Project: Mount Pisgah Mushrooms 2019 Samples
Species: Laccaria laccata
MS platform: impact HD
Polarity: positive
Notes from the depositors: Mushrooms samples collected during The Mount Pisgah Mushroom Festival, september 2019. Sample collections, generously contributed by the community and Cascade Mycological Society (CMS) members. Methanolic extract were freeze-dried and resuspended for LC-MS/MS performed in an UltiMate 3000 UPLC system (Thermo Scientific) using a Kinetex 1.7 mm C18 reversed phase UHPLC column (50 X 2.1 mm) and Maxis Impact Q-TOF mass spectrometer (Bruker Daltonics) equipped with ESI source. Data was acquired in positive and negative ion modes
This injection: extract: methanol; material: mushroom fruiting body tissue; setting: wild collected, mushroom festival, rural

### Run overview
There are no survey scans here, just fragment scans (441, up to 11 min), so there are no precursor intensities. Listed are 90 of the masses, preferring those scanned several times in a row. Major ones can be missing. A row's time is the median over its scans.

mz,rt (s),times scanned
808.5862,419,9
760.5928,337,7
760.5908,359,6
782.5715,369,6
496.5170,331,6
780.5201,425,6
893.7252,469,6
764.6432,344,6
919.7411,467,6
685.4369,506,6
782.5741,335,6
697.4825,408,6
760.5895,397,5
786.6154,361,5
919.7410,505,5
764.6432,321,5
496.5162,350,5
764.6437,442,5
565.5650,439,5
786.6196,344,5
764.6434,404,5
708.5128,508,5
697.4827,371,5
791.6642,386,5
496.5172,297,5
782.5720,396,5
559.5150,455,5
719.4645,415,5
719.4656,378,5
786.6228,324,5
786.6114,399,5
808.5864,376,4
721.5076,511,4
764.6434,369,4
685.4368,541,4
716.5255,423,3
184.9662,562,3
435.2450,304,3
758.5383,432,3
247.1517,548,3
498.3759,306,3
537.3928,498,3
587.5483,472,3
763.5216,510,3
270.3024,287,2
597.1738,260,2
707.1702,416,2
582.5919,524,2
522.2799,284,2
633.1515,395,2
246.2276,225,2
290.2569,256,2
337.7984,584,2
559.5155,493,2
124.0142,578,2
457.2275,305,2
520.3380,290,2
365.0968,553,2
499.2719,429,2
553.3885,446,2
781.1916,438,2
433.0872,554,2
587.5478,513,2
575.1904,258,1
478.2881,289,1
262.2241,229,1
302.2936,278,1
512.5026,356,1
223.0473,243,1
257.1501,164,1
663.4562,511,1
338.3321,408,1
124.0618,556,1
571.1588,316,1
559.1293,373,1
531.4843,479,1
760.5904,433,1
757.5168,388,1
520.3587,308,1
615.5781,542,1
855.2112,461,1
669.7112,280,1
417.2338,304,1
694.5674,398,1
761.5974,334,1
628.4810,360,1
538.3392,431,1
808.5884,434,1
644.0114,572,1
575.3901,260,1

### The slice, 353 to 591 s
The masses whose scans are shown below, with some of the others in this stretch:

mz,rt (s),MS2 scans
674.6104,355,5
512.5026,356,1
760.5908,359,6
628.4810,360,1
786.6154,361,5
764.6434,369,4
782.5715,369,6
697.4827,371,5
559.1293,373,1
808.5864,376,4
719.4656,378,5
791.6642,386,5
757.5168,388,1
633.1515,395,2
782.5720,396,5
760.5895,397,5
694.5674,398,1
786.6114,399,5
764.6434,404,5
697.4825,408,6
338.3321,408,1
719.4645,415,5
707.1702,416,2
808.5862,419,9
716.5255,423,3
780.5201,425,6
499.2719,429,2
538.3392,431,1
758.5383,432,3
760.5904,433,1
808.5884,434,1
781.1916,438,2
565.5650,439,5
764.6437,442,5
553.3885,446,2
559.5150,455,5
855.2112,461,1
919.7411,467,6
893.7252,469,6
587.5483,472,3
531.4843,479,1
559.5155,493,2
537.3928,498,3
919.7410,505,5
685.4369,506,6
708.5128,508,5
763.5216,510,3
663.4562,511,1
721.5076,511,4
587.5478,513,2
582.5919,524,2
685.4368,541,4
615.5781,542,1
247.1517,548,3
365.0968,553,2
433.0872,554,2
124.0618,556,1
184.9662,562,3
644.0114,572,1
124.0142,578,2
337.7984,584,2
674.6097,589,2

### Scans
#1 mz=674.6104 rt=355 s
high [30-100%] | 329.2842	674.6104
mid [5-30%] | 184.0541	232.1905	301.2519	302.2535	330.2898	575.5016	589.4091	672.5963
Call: Candidate ion formulas, none certain: C43H80NO4+ 0.65. Assuming C43H80NO4+: fragments: 575.5016 C37H67O4+, 329.2842 C23H37O+, 301.2519 C21H33O+, 232.1905 C12H26NO3+.

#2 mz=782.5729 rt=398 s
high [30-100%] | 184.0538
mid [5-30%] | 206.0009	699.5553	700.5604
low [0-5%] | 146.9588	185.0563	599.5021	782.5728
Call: Tentative composition C44H81NO8P+. Another ion of the same compound would help confirm this.

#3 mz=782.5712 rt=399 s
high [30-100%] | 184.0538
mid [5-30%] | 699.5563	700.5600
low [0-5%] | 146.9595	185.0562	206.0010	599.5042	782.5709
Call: Tentative composition C44H81NO8P+. Another ion of the same compound would help confirm this.

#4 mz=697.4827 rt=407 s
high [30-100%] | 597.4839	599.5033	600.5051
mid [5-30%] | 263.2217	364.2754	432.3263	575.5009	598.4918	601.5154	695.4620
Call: C39H70O8P+; most likely C39H69O8P as [M+H]+. No structure assigned. Class: Glycerophospholipids.
Annotated peaks:
  263.2217 = C14H31O4+
  575.5009 = C37H67O4+ loss of C2H3O4P
  599.5033 = C39H67O4+ loss of H3PO4

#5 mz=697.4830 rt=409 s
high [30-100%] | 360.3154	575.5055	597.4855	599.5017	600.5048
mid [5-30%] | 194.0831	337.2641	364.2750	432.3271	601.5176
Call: C39H70O8P+; most likely C39H69O8P as [M+H]+. No structure assigned. Class: Glycerophospholipids.
Annotated peaks:
  575.5055 = C37H67O4+ loss of C2H3O4P
  597.4855 = C39H65O4+
  599.5017 = C39H67O4+ loss of H3PO4
  601.5176 = C39H69O4+ loss of HO4P

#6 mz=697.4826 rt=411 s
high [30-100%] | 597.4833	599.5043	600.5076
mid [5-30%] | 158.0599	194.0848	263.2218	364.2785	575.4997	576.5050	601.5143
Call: C39H70O8P+; most likely C39H69O8P as [M+H]+. No structure assigned.

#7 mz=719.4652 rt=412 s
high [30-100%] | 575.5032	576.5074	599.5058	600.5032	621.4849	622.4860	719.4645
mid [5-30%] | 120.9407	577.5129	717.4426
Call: Composition C39H69NaO8P+; not identified further. This scan alone may not settle the call.

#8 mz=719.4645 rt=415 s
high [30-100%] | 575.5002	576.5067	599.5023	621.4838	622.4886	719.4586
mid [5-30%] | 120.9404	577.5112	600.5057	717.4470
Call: Tentative composition C39H69NaO8P+. This scan alone may not settle the call.

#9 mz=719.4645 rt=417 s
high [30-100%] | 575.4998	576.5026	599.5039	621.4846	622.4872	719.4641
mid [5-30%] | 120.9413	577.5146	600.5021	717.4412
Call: Tentative composition C39H69NaO8P+. This scan alone may not settle the call.

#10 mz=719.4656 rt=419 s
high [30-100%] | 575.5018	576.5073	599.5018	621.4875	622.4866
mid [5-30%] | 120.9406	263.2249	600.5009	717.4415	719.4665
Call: Tentative composition C39H69NaO8P+. This scan alone may not settle the call.

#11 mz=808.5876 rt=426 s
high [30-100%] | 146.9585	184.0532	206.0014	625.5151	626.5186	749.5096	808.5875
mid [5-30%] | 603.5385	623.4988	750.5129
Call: Neutral losses: C3H9N to 749.5096.

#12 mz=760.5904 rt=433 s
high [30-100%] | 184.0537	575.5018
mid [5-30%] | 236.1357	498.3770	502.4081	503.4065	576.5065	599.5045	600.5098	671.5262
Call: Tentative composition C42H83NO8P+. This scan alone may not settle the call.

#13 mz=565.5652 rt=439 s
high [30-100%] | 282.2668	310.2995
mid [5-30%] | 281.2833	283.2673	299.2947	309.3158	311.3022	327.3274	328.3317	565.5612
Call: Candidate ion formulas, none certain: C36H73N2O2+ 0.11.

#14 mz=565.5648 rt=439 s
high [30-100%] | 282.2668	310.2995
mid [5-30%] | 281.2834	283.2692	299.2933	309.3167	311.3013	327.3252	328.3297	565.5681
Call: Candidate ion formulas, none certain: C36H73N2O2+ 0.14.

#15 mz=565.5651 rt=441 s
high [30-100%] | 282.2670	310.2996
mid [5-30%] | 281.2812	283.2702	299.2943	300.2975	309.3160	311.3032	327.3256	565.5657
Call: Candidate ion formulas, none certain: C36H73N2O2+ 0.15.

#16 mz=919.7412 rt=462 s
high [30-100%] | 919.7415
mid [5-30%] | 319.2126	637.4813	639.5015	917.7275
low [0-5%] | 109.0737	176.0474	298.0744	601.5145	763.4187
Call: Tentative composition C57H100NaO7+. This scan alone may not settle the call.
Annotated peaks:
  176.0474 = C10H8O3+•
  319.2126 = C16H31O6+
  601.5145 = C37H70NaO4+
  639.5015 = C41H67O5+
  919.7415 = precursor

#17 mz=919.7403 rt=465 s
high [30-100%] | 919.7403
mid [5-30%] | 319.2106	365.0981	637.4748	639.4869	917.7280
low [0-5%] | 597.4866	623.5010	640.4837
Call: Tentative composition C57H100NaO7+. This scan alone may not settle the call.

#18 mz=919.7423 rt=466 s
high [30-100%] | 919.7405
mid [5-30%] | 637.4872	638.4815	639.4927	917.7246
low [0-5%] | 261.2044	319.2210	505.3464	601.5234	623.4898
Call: Tentative composition C57H100NaO7+.

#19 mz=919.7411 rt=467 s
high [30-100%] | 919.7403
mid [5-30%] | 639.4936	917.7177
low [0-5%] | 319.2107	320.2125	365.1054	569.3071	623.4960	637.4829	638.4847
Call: Tentative composition C57H100NaO7+. This scan alone may not settle the call.

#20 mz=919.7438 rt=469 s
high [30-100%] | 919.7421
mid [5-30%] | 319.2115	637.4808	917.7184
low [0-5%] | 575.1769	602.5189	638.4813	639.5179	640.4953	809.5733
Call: Tentative composition C57H100NaO7+. This scan alone may not settle the call.

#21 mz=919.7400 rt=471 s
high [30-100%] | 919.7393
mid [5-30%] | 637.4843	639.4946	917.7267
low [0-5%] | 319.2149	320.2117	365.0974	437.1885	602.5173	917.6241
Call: Tentative composition C57H100NaO7+. This scan alone may not settle the call.

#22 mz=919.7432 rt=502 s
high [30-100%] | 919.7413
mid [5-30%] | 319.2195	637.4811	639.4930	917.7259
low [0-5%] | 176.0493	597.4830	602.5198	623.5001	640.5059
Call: Tentative composition C57H100NaO7+.

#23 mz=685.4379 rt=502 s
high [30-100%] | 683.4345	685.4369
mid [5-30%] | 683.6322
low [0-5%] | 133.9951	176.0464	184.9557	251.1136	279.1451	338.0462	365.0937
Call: Tentative composition C42H63NaO4P+. Another ion of the same compound would help confirm this.

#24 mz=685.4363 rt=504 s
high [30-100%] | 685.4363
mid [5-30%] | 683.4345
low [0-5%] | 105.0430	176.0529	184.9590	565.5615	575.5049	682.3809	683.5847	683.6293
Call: Tentative composition C42H63NaO4P+. Another ion of the same compound would help confirm this.

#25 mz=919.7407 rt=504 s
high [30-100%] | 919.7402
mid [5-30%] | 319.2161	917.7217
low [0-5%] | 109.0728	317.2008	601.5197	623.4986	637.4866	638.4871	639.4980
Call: Tentative composition C57H100NaO7+. This scan alone may not settle the call.

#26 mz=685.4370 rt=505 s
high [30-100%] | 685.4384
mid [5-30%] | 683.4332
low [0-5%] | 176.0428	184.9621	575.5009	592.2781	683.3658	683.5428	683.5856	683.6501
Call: Tentative composition C42H63NaO4P+. Another ion of the same compound would help confirm this.

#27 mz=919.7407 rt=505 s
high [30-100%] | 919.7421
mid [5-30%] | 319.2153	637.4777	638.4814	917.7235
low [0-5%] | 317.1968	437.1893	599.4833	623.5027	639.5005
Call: Tentative composition C57H100NaO7+. This scan alone may not settle the call.

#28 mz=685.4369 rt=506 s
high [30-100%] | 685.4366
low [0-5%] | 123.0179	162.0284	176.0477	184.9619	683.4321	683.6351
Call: Composition C42H63NaO4P+; not identified further. Another ion of the same compound would help confirm this.

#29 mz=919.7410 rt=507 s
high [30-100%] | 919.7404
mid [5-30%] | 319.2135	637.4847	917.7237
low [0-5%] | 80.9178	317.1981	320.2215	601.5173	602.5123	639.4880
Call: Tentative composition C57H100NaO7+. This scan alone may not settle the call.

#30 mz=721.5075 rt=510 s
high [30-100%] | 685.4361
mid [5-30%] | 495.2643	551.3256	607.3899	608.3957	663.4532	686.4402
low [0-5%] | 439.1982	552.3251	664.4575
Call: Tentative composition C44H70N2O4P+. Another ion of the same compound would help confirm this. Much of the strong signal is not assigned to this ion.

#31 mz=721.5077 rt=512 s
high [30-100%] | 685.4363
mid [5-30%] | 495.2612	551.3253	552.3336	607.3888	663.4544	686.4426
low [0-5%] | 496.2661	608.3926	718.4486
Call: Tentative composition C44H70N2O4P+. Another ion of the same compound would help confirm this. Much of the strong signal is not assigned to this ion.

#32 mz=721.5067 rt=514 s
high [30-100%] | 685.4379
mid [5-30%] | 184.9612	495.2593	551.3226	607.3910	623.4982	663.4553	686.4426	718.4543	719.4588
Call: Tentative composition C44H70N2O4P+. Another ion of the same compound would help confirm this. Much of the strong signal is not assigned to this ion.

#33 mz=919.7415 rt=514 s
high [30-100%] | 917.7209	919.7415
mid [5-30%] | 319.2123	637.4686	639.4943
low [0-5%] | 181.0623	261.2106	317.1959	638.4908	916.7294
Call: Tentative composition C57H100NaO7+. This scan alone may not settle the call.

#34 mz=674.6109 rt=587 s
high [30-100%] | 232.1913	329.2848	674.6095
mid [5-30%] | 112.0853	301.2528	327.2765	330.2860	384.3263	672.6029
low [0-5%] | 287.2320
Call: Candidate ion formulas, none certain: C43H80NO4+ 0.61. Assuming C43H80NO4+: fragment formulas: 329.2848 C23H37O+, 301.2528 C21H33O+, 232.1913 C12H26NO3+.

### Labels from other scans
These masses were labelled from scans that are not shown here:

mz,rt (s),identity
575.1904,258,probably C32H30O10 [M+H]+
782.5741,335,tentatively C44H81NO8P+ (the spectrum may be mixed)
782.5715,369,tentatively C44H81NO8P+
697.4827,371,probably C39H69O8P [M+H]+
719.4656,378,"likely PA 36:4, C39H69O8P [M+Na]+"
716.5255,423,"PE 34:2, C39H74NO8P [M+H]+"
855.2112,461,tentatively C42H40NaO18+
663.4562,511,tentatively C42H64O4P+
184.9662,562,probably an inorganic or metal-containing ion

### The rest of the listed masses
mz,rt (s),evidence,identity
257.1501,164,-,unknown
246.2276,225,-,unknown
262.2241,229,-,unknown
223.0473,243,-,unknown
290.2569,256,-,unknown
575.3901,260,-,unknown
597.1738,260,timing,probably [M+Na]+ of the molecule that gives 575.1904 (C32H30O10)
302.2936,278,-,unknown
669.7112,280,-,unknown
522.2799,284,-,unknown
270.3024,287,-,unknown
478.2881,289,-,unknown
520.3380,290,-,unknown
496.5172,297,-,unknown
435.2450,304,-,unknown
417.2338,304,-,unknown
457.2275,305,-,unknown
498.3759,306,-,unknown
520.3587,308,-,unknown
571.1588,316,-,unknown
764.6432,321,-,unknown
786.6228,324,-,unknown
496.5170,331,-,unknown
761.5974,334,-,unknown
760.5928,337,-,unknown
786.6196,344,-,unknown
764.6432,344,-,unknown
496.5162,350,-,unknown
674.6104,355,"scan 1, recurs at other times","unknown (perhaps background, or a peak's tail)"
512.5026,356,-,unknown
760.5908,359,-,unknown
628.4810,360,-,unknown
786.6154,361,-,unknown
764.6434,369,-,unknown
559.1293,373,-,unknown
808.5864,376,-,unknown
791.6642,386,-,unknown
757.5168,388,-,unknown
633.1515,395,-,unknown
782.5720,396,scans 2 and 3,tentatively C44H81NO8P+
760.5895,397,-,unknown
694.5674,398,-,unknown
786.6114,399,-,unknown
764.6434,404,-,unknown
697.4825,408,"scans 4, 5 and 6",probably C39H69O8P [M+H]+
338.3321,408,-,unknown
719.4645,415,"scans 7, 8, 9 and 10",probably C39H69NaO8P+
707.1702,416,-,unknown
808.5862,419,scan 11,unknown
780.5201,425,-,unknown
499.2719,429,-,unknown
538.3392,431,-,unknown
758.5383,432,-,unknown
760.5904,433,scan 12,tentatively C42H83NO8P+
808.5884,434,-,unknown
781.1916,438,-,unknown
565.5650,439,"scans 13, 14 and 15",unknown
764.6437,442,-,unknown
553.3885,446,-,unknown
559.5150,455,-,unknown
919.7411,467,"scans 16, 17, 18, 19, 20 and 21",tentatively C57H100NaO7+
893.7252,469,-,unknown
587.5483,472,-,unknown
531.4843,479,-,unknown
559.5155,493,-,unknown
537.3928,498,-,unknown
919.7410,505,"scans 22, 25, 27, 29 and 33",tentatively C57H100NaO7+
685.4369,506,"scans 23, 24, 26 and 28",tentatively C42H63NaO4P+
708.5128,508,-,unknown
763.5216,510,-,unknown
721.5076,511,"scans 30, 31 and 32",tentatively C44H70N2O4P+ (the spectrum may be mixed)
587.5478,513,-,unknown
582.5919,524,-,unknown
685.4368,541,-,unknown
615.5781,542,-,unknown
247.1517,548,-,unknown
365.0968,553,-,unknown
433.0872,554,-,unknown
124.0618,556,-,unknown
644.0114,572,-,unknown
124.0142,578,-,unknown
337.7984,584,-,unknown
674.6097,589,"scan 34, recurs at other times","unknown (perhaps background, or a peak's tail)"

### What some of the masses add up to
- At 258 s, 2 masses probably come from one molecule, C32H30O10: 575.1904 [M+H]+ and 597.1738 [M+Na]+.